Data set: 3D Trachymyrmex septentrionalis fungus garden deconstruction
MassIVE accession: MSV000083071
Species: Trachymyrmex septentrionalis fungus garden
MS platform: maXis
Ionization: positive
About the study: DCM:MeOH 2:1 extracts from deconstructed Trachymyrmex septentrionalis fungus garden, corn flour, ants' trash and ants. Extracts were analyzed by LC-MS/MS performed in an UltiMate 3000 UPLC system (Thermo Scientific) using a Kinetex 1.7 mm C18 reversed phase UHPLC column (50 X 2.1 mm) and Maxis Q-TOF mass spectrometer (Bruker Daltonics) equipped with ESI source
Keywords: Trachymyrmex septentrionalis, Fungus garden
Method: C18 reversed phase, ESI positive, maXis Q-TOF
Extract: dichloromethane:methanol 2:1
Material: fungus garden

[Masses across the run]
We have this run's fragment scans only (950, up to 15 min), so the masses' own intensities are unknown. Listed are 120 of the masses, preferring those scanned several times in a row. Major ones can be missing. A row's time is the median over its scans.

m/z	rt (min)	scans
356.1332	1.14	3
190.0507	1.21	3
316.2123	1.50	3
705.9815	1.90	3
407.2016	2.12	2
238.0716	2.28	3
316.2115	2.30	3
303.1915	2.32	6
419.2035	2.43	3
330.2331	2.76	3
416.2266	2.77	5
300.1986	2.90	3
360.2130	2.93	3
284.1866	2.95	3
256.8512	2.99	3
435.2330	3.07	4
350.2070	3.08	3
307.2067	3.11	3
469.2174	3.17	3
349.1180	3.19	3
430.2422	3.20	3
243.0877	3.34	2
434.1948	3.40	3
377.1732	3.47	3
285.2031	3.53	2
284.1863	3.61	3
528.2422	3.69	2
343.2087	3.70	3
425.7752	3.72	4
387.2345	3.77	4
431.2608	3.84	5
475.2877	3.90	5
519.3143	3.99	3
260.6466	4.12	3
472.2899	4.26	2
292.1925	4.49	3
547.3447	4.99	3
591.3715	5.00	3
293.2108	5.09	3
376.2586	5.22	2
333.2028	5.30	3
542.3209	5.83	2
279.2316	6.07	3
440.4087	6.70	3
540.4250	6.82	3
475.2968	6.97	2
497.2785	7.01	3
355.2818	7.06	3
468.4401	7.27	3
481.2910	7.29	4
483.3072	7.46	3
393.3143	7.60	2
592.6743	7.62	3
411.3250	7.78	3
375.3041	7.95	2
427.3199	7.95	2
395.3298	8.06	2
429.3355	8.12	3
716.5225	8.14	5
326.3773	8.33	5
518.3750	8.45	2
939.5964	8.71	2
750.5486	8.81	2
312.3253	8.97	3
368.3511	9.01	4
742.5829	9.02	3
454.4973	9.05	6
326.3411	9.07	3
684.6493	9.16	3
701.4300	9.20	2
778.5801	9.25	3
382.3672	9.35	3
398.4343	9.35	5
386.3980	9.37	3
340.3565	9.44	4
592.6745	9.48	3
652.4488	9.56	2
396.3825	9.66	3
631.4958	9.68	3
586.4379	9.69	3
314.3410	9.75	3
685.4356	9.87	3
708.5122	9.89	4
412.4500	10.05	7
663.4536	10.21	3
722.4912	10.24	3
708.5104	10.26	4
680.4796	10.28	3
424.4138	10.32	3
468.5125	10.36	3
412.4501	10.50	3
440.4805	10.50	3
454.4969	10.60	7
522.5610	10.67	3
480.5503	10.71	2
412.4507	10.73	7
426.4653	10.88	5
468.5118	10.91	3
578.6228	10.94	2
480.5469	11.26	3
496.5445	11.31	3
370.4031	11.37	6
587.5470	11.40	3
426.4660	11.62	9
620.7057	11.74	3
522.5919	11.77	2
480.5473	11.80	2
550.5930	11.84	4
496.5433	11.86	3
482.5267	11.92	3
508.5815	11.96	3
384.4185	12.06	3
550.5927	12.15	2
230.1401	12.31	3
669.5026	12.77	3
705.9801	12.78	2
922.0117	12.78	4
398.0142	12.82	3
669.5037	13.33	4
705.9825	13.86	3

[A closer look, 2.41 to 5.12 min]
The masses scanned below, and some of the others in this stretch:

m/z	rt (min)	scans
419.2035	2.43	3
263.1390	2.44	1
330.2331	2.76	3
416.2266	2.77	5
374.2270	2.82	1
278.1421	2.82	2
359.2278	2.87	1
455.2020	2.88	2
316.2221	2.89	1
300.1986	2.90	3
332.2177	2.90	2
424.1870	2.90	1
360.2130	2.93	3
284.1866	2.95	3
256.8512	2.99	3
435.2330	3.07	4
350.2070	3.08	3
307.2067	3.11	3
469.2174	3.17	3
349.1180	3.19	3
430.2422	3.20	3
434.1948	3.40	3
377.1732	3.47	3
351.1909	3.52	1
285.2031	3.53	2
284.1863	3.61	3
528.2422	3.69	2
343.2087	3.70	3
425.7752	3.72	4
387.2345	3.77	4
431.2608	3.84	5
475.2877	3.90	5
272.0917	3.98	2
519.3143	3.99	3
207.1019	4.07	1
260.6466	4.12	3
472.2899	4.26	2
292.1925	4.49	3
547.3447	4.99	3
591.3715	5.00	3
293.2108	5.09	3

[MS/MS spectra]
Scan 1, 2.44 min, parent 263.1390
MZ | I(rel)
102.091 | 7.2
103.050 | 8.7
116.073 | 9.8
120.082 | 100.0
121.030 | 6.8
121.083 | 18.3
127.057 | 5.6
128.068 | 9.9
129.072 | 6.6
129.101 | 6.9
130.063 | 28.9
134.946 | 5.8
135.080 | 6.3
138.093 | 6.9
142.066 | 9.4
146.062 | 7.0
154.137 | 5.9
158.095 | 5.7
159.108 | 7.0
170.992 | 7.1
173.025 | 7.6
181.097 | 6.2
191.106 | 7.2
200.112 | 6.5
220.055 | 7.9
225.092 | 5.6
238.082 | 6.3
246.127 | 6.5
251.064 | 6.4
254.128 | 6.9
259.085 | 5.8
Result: Ion C14H19N2O3+, likely [M+H]+ of C14H18N2O3; structure open. (p = 0.94). Likely class: Carboxylic acids and derivatives.
Peak assignments: 102.091: C5H12NO+ | 103.050: C3H7N2O2+ | 120.082: C8H10N+ | 121.030: C7H5O2+ | 135.080: C9H11O+ | 138.093: C8H12NO+ | 142.066: C10H8N+ | 181.097: C9H13N2O2+

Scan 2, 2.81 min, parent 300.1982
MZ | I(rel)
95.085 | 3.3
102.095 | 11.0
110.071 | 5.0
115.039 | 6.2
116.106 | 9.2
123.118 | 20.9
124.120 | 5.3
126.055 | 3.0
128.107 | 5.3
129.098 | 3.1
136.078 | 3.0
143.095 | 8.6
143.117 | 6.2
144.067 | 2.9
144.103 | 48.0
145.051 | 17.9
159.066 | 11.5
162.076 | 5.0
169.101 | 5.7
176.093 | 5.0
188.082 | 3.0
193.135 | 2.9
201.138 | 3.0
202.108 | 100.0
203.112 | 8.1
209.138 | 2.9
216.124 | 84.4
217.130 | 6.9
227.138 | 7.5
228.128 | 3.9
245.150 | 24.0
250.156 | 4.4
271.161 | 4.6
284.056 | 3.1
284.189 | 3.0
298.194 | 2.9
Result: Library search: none. Formula: undetermined. Fragments with one fitting formula: 144.103 C7H14NO2+, 123.118 C9H15+.

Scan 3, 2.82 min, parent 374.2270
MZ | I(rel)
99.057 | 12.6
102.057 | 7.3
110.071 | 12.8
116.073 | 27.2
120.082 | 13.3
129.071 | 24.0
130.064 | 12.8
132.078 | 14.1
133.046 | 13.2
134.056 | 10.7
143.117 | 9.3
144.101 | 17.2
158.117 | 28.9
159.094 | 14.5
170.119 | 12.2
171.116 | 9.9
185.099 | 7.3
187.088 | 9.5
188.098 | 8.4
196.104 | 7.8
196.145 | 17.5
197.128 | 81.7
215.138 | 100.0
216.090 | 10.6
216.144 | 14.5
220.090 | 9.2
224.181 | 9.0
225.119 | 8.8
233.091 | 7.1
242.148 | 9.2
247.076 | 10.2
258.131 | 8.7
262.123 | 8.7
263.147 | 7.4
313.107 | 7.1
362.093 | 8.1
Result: Ion formula C17H32N3O6+; adduct and structure open. This scan alone may not settle the call.

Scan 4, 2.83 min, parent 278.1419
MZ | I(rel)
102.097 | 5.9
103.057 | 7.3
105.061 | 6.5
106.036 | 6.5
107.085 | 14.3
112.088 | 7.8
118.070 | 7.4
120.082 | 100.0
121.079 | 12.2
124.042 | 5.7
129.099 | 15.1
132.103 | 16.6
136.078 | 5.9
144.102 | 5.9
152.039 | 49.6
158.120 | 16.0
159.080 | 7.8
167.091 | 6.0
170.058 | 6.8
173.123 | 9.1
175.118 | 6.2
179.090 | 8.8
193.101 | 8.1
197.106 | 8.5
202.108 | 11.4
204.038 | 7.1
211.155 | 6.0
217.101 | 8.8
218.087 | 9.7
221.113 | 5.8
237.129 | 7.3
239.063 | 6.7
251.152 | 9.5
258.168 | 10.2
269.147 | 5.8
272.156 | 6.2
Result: Ion C12H24NO4S+, likely [M+H]+ of C12H23NO4S; structure open. (p = 0.90). Likely class: Carboxylic acids and derivatives. This scan alone may not settle the call.
Structure candidates for C12H23NO4S [M+H]+, most likely first: CCCCCCCC(=O)S(=O)CCC(N)C(=O)O (in silico): 0.14 | not listed: 0.86
Peak assignments: 103.057: C5H11S+ | 107.085: C8H11+ | 120.082: C8H10N+ | 132.103: C6H14NO2+ | 144.102: C7H14NO2+ | 152.039: C4H10NO3S+ | 159.080: C11H11O+ | 179.090: C11H15S+ | 202.108: C9H16NO4+

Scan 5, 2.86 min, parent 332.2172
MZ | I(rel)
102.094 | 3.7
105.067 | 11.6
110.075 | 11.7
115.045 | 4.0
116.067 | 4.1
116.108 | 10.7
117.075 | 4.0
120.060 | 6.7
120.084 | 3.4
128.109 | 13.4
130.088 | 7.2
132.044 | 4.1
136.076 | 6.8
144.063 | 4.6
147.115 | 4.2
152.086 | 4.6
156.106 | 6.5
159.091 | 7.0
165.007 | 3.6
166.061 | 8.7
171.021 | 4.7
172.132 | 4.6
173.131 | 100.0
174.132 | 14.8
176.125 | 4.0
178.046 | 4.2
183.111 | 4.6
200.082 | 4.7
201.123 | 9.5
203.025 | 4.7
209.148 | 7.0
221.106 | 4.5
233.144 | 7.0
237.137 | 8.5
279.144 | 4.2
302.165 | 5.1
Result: Ion formula C15H30N3O5+; adduct and structure open. This scan alone may not settle the call.

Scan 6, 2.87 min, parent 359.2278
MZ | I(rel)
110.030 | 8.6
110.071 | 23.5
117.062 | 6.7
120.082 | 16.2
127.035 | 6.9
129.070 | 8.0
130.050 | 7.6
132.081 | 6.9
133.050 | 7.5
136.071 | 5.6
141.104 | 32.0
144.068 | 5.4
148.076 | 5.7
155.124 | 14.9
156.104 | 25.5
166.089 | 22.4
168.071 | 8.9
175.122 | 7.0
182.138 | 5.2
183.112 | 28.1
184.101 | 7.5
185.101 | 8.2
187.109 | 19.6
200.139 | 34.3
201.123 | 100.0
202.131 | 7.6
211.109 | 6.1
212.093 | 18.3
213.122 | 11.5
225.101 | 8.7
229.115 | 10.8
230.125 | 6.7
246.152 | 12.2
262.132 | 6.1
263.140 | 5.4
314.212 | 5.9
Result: Ion C16H31N4O5+, likely [M+H]+ of C16H30N4O5; structure open. (p = 0.85).
Peak assignments: 110.071: C5H8N3+ | 120.082: C8H10N+ | 129.070: C10H9+ | 130.050: C5H8NO3+ | 132.081: C9H10N+ | 133.050: C5H9O4+ | 148.076: C9H10NO+ | 175.122: C11H15N2+ | 183.112: C9H15N2O2+ | 187.109: C8H15N2O3+ | 200.139: C9H18N3O2+ | 201.123: C9H17N2O3+ | 211.109: C10H15N2O3+ | 212.093: C10H14NO4+ | 263.140: C14H19N2O3+

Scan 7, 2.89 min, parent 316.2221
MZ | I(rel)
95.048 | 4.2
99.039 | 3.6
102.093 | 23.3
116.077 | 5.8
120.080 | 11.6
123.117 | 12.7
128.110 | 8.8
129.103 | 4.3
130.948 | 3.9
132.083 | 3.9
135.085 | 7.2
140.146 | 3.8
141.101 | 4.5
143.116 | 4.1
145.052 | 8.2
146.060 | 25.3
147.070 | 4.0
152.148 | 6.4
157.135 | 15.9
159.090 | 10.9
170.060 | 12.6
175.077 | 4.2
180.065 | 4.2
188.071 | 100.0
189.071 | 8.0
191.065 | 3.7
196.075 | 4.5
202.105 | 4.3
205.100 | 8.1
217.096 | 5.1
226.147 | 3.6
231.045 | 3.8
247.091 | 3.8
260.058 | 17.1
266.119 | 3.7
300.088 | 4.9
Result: Ion formula probably C15H30N3O4+. This spectrum alone may not be enough to confirm it. Much of the strong signal is not assigned to this ion.

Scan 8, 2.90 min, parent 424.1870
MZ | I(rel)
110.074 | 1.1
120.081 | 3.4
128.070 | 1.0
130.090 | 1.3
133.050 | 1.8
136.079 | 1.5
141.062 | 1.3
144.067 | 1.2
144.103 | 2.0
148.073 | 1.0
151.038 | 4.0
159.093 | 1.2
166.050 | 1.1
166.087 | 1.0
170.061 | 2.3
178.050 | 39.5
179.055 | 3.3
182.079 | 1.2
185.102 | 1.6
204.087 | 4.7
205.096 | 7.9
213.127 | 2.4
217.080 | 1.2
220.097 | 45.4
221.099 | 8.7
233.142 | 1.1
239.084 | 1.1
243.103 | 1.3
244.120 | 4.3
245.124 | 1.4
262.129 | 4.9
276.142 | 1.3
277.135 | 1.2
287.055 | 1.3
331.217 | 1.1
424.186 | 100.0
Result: Ion C23H26N3O5+, likely [M+H]+ of C23H25N3O5; structure open. (p = 0.79).
Peak assignments: 120.081: C8H10N+ | 144.103: C7H14NO2+ | 170.061: C11H8NO+ | 178.050: C9H8NO3+ | 204.087: C8H14NO5+ | 220.097: C12H14NO3+ | 244.120: C11H18NO5+ | 424.186: C23H26N3O5+ (precursor)

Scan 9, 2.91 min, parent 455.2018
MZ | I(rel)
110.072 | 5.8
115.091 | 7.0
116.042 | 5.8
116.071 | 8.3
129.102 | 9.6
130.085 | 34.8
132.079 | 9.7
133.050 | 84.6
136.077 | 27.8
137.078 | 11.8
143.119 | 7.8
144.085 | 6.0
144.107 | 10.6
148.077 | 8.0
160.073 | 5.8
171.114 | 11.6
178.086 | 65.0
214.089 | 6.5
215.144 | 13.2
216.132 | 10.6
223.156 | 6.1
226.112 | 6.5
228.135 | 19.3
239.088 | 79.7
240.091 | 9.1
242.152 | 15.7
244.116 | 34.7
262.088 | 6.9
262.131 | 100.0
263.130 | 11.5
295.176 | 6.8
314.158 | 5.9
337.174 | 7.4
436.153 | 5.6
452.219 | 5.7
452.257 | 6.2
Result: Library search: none. Formula: undetermined. Fragments with one fitting formula: 136.077 C8H10NO+, 116.071 C5H10NO2+. Often a marker: 136.077 (tyrosine immonium); isomers are possible.

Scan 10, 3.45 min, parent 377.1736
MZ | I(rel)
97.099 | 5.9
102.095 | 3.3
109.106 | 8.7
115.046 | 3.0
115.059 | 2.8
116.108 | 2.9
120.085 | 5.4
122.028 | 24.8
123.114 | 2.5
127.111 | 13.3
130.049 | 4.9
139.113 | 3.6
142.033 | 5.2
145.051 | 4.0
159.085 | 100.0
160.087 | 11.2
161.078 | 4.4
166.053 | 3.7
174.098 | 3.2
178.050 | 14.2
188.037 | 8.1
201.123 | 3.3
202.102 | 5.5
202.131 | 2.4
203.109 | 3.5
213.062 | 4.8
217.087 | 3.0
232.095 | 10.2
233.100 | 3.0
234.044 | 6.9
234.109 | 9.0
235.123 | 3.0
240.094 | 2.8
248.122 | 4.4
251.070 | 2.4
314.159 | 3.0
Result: Ion C16H29N2O6S+, likely [M+H]+ of C16H28N2O6S; structure open. (p = 0.93). Likely class: Carboxylic acids and derivatives.
Structure candidates for C16H28N2O6S [M+H]+, most likely first: CCCCCC(=O)CCSCC(NC(=O)CCC(N)C(=O)O)C(=O)O (in silico): 0.19 | not listed: 0.81
Peak assignments: 120.085: C5H14NS+ | 122.028: C3H8NO2S+ | 127.111: C8H15O+ | 130.049: C5H8NO3+ | 142.033: C6H8NOS+ | 159.085: C8H15OS+ | 178.050: C9H8NO3+ | 234.044: C8H12NO5S+

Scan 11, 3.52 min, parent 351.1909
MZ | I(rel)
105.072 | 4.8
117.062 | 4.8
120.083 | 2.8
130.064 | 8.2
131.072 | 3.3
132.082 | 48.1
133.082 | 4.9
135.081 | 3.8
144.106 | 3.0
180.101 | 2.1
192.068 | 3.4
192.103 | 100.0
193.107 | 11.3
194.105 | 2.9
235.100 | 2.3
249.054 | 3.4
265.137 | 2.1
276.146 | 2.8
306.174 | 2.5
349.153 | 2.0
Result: Ion C18H27N2O5+, likely [M+H]+ of C18H26N2O5; structure open. (p = 0.91). Likely class: Carboxylic acids and derivatives.
Structure candidates for C18H26N2O5 [M+H]+, most likely first: CC(C)CC(NC(=O)C(Cc1ccccc1)NCCC(=O)O)C(=O)O: 0.37 | not listed: 0.63
Peak assignments: 132.082: C9H10N+ | 192.103: C11H14NO2+

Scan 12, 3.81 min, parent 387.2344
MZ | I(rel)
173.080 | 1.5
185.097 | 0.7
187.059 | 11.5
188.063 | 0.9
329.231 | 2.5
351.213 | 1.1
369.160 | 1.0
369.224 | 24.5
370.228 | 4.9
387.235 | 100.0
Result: Ion C18H36NaO7+, likely [M+Na]+ of C18H36O7; structure open. (p = 0.99).
Peak assignments: 173.080: C6H14NaO4+ | 187.059: C6H12NaO5+ | 329.231: C16H34NaO5+ | 369.224: C18H34NaO6+ | 387.235: C18H36NaO7+ (precursor)

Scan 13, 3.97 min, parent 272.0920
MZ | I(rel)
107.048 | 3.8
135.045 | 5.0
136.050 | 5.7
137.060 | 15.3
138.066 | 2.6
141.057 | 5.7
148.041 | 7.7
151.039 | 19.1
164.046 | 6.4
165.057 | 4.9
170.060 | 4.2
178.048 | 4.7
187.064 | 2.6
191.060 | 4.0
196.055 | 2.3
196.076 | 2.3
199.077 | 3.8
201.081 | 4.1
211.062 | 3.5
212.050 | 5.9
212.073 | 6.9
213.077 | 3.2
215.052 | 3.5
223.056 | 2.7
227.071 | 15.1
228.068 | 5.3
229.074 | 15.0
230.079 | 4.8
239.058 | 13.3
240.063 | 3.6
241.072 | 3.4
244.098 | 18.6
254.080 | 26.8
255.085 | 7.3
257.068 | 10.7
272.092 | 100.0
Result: Ion C15H14NO4+, likely [M+H]+ of C15H13NO4; structure open. (p = 0.78).
Peak assignments: 135.045: C8H7O2+ | 137.060: C8H9O2+ | 141.057: C10H7N+• | 151.039: C8H7O3+ | 165.057: C12H7N+• | 170.060: C11H8NO+ | 196.076: C13H10NO+ | 199.077: C13H11O2+ | 211.062: C13H9NO2+• | 227.071: C14H11O3+ | 229.074: C13H11NO3+• | 239.058: C14H9NO3+• | 244.098: C14H14NO3+ | 254.080: C15H12NO3+ | 257.068: C14H11NO4+• | 272.092: C15H14NO4+ (precursor)

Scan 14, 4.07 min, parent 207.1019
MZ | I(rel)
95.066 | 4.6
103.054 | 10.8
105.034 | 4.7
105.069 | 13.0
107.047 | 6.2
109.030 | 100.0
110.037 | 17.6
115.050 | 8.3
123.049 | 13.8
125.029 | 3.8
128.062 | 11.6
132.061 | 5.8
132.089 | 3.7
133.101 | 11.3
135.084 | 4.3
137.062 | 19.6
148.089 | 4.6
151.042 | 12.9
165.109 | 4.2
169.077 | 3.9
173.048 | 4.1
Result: Ion formula C12H15O3+; adduct and structure open. (p = 0.99).
Peak assignments: 103.054: C8H7+ | 105.034: C7H5O+ | 105.069: C8H9+ | 109.030: C6H5O2+ | 110.037: C6H6O2+• | 128.062: C10H8+• | 133.101: C10H13+

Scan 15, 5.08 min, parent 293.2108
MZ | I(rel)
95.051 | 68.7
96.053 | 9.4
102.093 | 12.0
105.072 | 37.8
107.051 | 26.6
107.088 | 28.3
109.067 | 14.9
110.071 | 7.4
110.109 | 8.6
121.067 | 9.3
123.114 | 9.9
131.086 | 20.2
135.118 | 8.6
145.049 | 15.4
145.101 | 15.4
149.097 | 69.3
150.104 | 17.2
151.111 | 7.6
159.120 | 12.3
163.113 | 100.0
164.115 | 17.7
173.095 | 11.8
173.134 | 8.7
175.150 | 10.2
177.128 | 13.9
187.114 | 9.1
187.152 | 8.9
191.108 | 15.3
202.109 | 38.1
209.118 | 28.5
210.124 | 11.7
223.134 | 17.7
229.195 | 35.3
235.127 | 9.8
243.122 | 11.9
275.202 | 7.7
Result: Ion formula C18H29O3+; adduct and structure open. (p = 1.00).
Peak assignments: 107.051: C7H7O+ | 131.086: C10H11+ | 135.118: C10H15+ | 145.101: C11H13+ | 149.097: C10H13O+ | 150.104: C10H14O+• | 163.113: C11H15O+ | 173.134: C13H17+ | 175.150: C13H19+ | 177.128: C12H17O+ | 191.108: C12H15O2+ | 209.118: C12H17O3+ | 223.134: C13H19O3+ | 229.195: C17H25+ | 275.202: C18H27O2+

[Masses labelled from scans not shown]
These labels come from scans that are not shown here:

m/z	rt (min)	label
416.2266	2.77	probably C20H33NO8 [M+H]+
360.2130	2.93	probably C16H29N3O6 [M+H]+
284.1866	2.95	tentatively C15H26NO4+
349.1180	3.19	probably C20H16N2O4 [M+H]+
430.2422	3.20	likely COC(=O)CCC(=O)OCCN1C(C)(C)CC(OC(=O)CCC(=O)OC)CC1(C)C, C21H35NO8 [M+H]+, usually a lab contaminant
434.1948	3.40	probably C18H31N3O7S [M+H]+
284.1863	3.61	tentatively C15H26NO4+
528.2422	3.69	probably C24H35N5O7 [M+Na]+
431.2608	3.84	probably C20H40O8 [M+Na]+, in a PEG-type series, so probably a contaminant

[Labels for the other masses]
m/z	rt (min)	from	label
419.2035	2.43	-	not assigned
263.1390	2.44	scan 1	probably C14H18N2O3 [M+H]+
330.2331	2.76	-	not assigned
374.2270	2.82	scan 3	probably C17H32N3O6+
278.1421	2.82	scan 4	probably C12H23NO4S [M+H]+
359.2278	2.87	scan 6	probably C16H30N4O5 [M+H]+
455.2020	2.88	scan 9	not assigned
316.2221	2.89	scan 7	tentatively C15H30N3O4+ (the spectrum may be mixed)
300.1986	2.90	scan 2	not assigned
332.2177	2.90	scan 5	probably C15H30N3O5+
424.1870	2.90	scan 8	probably C23H25N3O5 [M+H]+
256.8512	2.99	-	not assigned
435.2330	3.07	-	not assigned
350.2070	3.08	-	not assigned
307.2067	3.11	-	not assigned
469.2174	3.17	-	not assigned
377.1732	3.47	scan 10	probably C16H28N2O6S [M+H]+
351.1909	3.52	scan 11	probably C18H26N2O5 [M+H]+
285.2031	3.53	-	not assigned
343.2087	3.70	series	probably an ethoxylated polymer, one of a series with steps of C2H4O
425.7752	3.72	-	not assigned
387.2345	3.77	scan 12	probably C18H36O7 [M+Na]+, in a PEG-type series, so probably a contaminant
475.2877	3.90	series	probably an ethoxylated polymer, one of a series with steps of C2H4O
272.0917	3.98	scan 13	probably C15H13NO4 [M+H]+
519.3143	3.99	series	probably an ethoxylated polymer, one of a series with steps of C2H4O
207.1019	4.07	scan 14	C12H15O3+
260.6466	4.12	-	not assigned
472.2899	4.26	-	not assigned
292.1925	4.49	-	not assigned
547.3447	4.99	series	probably an ethoxylated polymer, one of a series with steps of C2H4O
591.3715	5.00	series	probably an ethoxylated polymer, one of a series with steps of C2H4O
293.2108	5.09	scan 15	C18H29O3+